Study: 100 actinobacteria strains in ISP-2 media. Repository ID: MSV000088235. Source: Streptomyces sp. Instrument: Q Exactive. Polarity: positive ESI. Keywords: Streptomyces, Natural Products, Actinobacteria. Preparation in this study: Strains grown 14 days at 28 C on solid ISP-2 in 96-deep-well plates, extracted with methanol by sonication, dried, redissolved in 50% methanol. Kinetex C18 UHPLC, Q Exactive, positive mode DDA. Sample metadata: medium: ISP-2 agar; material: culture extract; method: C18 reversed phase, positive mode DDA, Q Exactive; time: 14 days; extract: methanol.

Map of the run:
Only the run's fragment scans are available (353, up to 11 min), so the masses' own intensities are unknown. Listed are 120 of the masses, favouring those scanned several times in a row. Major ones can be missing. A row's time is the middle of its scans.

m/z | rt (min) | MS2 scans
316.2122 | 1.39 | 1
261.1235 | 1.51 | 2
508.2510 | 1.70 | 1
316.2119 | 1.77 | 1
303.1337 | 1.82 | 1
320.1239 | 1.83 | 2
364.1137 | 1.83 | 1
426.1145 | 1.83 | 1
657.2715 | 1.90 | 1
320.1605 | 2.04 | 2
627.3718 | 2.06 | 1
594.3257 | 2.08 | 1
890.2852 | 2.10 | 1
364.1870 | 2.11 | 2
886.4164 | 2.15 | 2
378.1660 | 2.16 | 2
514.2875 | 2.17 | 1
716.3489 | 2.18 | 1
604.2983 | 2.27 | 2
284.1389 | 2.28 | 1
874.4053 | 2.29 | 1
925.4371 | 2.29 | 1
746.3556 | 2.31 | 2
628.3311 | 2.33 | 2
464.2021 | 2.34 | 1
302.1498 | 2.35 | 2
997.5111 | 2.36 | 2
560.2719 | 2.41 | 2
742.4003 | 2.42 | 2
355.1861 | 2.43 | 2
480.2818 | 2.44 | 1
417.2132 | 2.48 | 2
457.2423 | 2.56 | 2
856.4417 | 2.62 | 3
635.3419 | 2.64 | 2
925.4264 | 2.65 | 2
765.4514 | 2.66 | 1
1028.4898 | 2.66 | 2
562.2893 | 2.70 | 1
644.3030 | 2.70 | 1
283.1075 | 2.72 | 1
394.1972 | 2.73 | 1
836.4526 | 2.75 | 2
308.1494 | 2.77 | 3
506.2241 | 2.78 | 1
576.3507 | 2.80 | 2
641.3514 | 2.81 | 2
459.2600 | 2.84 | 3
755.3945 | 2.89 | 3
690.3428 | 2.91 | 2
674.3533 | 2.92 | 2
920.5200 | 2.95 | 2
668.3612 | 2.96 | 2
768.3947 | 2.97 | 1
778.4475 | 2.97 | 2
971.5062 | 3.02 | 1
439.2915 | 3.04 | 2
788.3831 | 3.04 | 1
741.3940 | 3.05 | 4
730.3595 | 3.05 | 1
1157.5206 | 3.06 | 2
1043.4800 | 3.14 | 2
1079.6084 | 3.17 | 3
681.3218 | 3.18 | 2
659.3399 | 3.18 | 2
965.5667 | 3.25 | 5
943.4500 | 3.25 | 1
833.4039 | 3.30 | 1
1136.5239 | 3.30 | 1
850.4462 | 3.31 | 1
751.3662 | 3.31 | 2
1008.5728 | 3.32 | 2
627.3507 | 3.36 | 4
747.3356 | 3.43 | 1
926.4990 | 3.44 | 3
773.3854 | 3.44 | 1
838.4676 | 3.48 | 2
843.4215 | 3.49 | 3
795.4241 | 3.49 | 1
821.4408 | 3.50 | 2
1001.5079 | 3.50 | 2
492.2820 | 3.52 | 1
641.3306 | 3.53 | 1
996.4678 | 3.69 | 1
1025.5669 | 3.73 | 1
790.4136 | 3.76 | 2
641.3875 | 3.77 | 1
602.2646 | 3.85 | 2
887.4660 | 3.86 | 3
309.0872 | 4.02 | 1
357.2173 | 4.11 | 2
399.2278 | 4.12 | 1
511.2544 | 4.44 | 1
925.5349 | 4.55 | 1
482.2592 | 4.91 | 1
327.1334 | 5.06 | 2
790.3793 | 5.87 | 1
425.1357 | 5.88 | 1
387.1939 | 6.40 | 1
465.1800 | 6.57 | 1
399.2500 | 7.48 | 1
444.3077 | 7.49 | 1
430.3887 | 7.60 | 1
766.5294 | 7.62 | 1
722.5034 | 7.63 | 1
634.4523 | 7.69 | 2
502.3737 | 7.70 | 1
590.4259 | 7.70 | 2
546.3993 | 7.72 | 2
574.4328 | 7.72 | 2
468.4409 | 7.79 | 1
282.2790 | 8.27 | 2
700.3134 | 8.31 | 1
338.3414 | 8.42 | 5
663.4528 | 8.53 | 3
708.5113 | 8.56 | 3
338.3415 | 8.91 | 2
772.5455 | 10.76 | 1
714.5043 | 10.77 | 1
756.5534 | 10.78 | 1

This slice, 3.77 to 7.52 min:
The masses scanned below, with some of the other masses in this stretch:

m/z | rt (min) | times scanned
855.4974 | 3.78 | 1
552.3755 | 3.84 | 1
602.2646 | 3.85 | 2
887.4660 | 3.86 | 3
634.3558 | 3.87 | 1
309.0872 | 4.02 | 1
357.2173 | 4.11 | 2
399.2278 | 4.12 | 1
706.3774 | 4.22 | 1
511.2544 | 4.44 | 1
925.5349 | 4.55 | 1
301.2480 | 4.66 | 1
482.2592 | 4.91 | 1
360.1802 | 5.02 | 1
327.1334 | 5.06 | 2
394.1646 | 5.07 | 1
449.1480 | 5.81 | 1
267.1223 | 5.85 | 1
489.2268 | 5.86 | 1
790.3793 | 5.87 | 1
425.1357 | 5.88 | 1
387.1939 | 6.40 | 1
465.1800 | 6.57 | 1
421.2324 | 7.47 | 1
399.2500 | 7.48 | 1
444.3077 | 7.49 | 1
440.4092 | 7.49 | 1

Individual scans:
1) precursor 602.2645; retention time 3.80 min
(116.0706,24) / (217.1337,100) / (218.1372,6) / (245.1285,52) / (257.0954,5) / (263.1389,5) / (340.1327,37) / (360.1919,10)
Ion C29H40N5O7S+, likely [M+H]+ of C29H39N5O7S; structure open. Estimated probability 1.00.
Possible structures for C29H39N5O7S [M+H]+ (probability): CSCCC(NC(=O)C1CCC(=O)N1)C(=O)N1CCCC1C(=O)NC(Cc1ccccc1)C(=O)N1CCCC1C(=O)O (in silico) 0.22; other 0.78
Peaks: 116.0706: C5H10NO2+; 217.1337: C13H17N2O+; 245.1285: C14H17N2O2+; 263.1389: C14H19N2O3+; 340.1327: C15H22N3O4S+

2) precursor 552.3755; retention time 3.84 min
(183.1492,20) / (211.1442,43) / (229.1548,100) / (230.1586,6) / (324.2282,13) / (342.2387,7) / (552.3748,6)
Ion C28H50N5O6+, likely [M+H]+ of C28H49N5O6; structure open. Estimated probability 0.98.
Possible structures for C28H49N5O6 [M+H]+ (probability): CC(C)CC(N)C(=O)N1CCCC1C(=O)NC(CC(C)C)C(=O)N1CCCC1C(=O)NC(CC(C)C)C(=O)O 0.33; CCC(C)C(N)C(=O)N1CCCC1C(=O)NC(C(=O)N1CCCC1C(=O)NC(C(=O)O)C(C)CC)C(C)CC (in silico) 0.10; other 0.57
Peaks: 183.1492: C10H19N2O+; 211.1442: C11H19N2O2+; 229.1548: C11H21N2O3+; 324.2282: C17H30N3O3+; 342.2387: C17H32N3O4+; 552.3748: C28H50N5O6+ precursor

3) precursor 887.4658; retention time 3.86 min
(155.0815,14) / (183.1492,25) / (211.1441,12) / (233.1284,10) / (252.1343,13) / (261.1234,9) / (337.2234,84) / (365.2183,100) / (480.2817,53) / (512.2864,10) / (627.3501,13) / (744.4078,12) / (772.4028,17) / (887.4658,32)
Ion C46H63N8O10+, likely [M+H]+ of C46H62N8O10; structure open. Estimated probability 0.78.
Peaks: 155.0815: C7H11N2O2+; 183.1492: C10H19N2O+; 211.1441: C11H19N2O2+; 233.1284: C13H17N2O2+; 252.1343: C12H18N3O3+; 261.1234: C14H17N2O3+; 887.4658: C46H63N8O10+ precursor

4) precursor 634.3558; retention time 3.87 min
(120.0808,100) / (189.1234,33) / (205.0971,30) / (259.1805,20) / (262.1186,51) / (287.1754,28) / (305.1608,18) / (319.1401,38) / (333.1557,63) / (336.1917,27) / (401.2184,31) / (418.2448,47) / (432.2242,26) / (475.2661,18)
Ion C30H48N7O8+, likely [M+H]+ of C30H47N7O8; structure open. Estimated probability 0.71.
Possible structures for C30H47N7O8 [M+H]+ (probability): CCC(C)C(NC(=O)C(C)NC(=O)CNC(=O)C(Cc1ccccc1)NC(=O)C(N)CC(N)=O)C(=O)NC(CC(C)C)C(=O)O 0.13; CCC(C)C(NC(=O)CNC(=O)C(C)NC(=O)C(CC(C)C)NC(=O)C(Cc1ccccc1)NC(=O)C(N)CC(N)=O)C(=O)O (in silico) 0.04; other 0.83
Peaks: 120.0808: C8H10N+; 189.1234: C8H17N2O3+; 205.0971: C11H13N2O2+; 259.1805: C16H23N2O+; 262.1186: C13H16N3O3+; 287.1754: C17H23N2O2+; 432.2242: C21H30N5O5+; 475.2661: C23H35N6O5+

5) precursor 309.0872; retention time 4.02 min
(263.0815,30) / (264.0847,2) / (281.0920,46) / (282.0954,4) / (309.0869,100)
Likely Flazin, O=C(O)c1cc2c([nH]c3ccccc32)c(-c2ccc(CO)o2)n1 (C17H12N2O4, [M+H]+). Estimated probability 0.76.
Possible structures for C17H12N2O4 [M+H]+ (probability): Flazin, O=C(O)c1cc2c([nH]c3ccccc32)c(-c2ccc(CO)o2)n1 0.76; other 0.24
Peaks: 263.0815: C16H11N2O2+; 281.0920: C16H13N2O3+; 309.0869: C17H13N2O4+ precursor

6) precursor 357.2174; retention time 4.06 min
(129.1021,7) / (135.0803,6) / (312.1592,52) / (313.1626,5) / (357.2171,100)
Ion C21H29N2O3+, likely [M+H]+ of C21H28N2O3; structure open. Estimated probability 0.96.
Possible structures for C21H28N2O3 [M+H]+ (probability): CN(C)CCCNC(=O)Oc1ccc(C(C)(C)c2ccc(O)cc2)cc1 (in silico) 0.15; other 0.85
Peaks: 135.0803: C9H11O+; 312.1592: C19H22NO3+; 357.2171: C21H29N2O3+ precursor

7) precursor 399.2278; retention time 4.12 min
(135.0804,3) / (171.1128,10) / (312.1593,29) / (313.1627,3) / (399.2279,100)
Ion C23H31N2O4+, likely [M+H]+ of C23H30N2O4; structure open. Estimated probability 0.92.
Peaks: 135.0804: C9H11O+; 171.1128: C8H15N2O2+; 312.1593: C19H22NO3+; 399.2279: C23H31N2O4+ precursor

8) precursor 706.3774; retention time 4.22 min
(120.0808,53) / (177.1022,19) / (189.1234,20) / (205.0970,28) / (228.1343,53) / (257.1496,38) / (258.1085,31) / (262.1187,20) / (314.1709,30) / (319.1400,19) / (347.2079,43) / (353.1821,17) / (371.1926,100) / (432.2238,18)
Fragments with one fitting formula: 120.0808 C8H10N+. Commonly read as 120.0808 (phenylalanine immonium), though other structures fit. Ranked ion formulas (unconfirmed): C32H56N3O14+ 0.20.

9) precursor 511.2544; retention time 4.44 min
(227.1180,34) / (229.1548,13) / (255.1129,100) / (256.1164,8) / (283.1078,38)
Ion C27H35N4O6+, likely [M+H]+ of C27H34N4O6; structure open. Estimated probability 0.95.
Peaks: 227.1180: C14H15N2O+; 229.1548: C11H21N2O3+; 255.1129: C15H15N2O2+; 283.1078: C16H15N2O3+

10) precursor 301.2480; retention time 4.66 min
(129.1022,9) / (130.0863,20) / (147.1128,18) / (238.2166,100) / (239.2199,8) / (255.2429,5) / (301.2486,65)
Tentatively C10:0 N-Acyl Lysine, CCCCCCCCCC(=O)NCCCCC(N)C(=O)O or a related isomer (C16H32N2O3, [M+H]+). Estimated probability 0.61.
Peaks: 130.0863: C6H12NO2+; 147.1128: C6H15N2O2+; 238.2166: C15H28NO+; 255.2429: C15H31N2O+; 301.2486: C16H33N2O3+ precursor

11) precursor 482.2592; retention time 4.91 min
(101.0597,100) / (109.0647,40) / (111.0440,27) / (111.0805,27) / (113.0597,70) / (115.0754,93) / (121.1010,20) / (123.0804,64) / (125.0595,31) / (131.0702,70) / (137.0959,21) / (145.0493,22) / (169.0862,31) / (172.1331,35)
Ranked ion formulas (unconfirmed): C21H40NO11+ 0.86. If C21H40NO11+: fragments: 172.1331 C9H18NO2+, 169.0862 C9H13O3+, 145.0493 C6H9O4+, 137.0959 C9H13O+, 131.0702 C6H11O3+, 125.0595 C7H9O2+, 123.0804 C8H11O+, 121.1010 C9H13+, 115.0754 C6H11O2+, 113.0597 C6H9O2+, 111.0805 C7H11O+, 111.0440 C6H7O2+, 109.0647 C7H9O+, 101.0597 C5H9O2+.

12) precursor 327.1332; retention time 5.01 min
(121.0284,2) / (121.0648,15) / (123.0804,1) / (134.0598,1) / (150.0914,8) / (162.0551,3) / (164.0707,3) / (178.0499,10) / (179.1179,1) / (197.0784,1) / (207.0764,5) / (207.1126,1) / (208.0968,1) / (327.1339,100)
Ion C18H19N2O4+, likely [M+H]+ of C18H18N2O4; structure open. Estimated probability 0.86.
Peaks: 121.0284: C7H5O2+; 121.0648: C8H9O+; 123.0804: C8H11O+; 134.0598: C8H8NO+; 150.0914: C9H12NO+; 162.0551: C9H8NO2+; 164.0707: C9H10NO2+; 178.0499: C9H8NO3+; 179.1179: C10H15N2O+; 207.0764: C10H11N2O3+; 207.1126: C11H15N2O2+; 208.0968: C11H14NO3+; 327.1339: C18H19N2O4+ precursor

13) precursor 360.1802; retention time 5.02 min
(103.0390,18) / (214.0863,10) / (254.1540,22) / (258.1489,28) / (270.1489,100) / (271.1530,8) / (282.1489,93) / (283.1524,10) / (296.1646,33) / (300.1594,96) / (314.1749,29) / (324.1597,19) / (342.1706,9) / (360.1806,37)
Ion C20H26NO5+, likely [M+H]+ of C20H25NO5; structure open. Estimated probability 0.96.
Peaks: 103.0390: C4H7O3+; 214.0863: C13H12NO2+; 254.1540: C17H20NO+; 258.1489: C16H20NO2+; 270.1489: C17H20NO2+; 282.1489: C18H20NO2+; 296.1646: C19H22NO2+; 300.1594: C18H22NO3+; 314.1749: C19H24NO3+; 324.1597: C20H22NO3+; 342.1706: C20H24NO4+; 360.1806: C20H26NO5+ precursor

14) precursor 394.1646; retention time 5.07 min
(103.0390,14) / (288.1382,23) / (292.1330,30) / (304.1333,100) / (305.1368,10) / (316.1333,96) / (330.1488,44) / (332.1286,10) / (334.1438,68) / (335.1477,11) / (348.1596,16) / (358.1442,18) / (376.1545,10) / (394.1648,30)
Ion C23H24NO5+, likely [M+H]+ of C23H23NO5; structure open. Estimated probability 0.73.
Peaks: 103.0390: C4H7O3+; 288.1382: C20H18NO+; 292.1330: C19H18NO2+; 304.1333: C20H18NO2+; 316.1333: C21H18NO2+; 330.1488: C22H20NO2+; 332.1286: C21H18NO3+; 334.1438: C21H20NO3+; 348.1596: C22H22NO3+; 358.1442: C23H20NO3+; 376.1545: C23H22NO4+; 394.1648: C23H24NO5+ precursor

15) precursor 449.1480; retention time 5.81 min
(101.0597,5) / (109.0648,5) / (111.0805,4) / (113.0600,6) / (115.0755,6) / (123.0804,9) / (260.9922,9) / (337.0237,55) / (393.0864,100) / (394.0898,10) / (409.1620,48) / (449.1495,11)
Neutral losses: C4H8 to 393.0864. Fragments with one fitting formula: 115.0755 C6H11O2+, 113.0600 C6H9O2+, 101.0597 C5H9O2+.

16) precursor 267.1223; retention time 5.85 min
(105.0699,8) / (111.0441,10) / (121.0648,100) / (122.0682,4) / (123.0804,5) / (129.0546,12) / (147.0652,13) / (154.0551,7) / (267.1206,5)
Ion formula C14H19O5+; adduct and structure open. Estimated probability 0.99.
Peaks: 105.0699: C8H9+; 111.0441: C6H7O2+; 121.0648: C8H9O+; 123.0804: C8H11O+; 129.0546: C6H9O3+; 147.0652: C6H11O4+; 267.1206: C14H19O5+ precursor

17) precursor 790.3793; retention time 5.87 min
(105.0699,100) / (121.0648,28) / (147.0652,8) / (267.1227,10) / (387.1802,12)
Ion formula probably C44H56NO12+. Another ion of the same compound would help confirm this. Estimated probability 0.61.
Peaks: 105.0699: C8H9+; 121.0648: C8H9O+; 147.0652: C6H11O4+; 267.1227: C14H19O5+; 387.1802: C22H27O6+

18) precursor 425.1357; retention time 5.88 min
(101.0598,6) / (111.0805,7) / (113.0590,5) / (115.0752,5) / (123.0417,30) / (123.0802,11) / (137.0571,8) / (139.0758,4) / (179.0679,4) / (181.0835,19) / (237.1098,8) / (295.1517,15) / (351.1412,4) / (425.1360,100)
Fragments with one fitting formula: 101.0598 C5H9O2+. Ranked ion formulas (unconfirmed): C17H26N2NaO7S+ 0.18.

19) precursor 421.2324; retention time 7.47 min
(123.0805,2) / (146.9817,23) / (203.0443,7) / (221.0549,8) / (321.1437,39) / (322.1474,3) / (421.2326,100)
Ion C18H39NaO7P+, likely [M+Na]+ of C18H39O7P; structure open. Estimated probability 0.99. Likely class: Organic phosphoric acids and derivatives.
Possible structures for C18H39O7P [M+Na]+ (probability): Tri(butoxyethyl)phosphate, CCCCOCCOP(=O)(OCCOCCCC)OCCOCCCC 0.17; other 0.83
Peaks: 123.0805: C8H11O+; 146.9817: C2H5NaO4P+; 203.0443: C6H13NaO4P+; 221.0549: C6H15NaO5P+; 321.1437: C12H27NaO6P+; 421.2326: C18H39NaO7P+ precursor

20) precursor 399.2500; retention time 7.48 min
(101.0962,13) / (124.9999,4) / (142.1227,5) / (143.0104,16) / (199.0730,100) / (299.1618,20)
Appears at about the same time as scan 19, and together they fit one molecule, C18H39O7P, as [M+Na]+ there and [M+H]+ here. Level 2: Tri(butoxyethyl)phosphate | C18H39O7P | [M+H]+ | CCCCOCCOP(=O)(OCCOCCCC)OCCOCCCC.
Peaks: 124.9999: C2H6O4P+; 143.0104: C2H8O5P+; 199.0730: C6H16O5P+; 299.1618: C12H28O6P+ from *OP(=O)(OCCOCCCC)OCCOCCCC

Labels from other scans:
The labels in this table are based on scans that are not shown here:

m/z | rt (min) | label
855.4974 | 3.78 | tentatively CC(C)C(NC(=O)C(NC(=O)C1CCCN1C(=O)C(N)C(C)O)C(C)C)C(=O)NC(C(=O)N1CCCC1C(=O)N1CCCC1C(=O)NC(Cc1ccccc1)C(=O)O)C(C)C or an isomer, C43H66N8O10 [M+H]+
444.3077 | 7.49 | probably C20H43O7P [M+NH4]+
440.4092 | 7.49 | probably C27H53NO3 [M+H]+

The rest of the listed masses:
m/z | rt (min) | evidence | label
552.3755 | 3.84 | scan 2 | probably C28H49N5O6 [M+H]+
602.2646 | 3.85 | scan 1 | probably C29H39N5O7S [M+H]+
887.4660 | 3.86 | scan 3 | probably C46H62N8O10 [M+H]+
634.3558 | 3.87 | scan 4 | probably C30H47N7O8 [M+H]+
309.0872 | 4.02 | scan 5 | likely Flazin, C17H12N2O4 [M+H]+
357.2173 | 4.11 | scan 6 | probably C21H28N2O3 [M+H]+
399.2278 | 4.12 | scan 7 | probably C23H30N2O4 [M+H]+
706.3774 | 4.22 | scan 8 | no label
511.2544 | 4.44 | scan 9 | probably C27H34N4O6 [M+H]+
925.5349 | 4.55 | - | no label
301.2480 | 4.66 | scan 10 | tentatively C10:0 N-Acyl Lysine or an isomer, C16H32N2O3 [M+H]+
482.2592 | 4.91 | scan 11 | no label
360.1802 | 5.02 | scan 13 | probably C20H25NO5 [M+H]+
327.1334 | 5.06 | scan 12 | probably C18H18N2O4 [M+H]+
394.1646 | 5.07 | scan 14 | probably C23H23NO5 [M+H]+
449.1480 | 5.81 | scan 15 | no label
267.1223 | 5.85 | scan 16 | C14H19O5+
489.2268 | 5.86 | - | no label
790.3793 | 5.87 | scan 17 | tentatively C44H56NO12+
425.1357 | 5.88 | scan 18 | no label
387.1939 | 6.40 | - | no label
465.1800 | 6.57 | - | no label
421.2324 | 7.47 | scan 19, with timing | probably [M+Na]+ of the molecule that gives 399.2500 (putatively Tri(butoxyethyl)phosphate), usually a lab contaminant
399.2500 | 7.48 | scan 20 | putatively Tri(butoxyethyl)phosphate, C18H39O7P [M+H]+, usually a lab contaminant

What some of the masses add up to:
- At 7.48 min, 2 masses probably come from one molecule, putatively Tri(butoxyethyl)phosphate (C18H39O7P), usually a lab contaminant: 399.2500 [M+H]+ and 421.2324 [M+Na]+.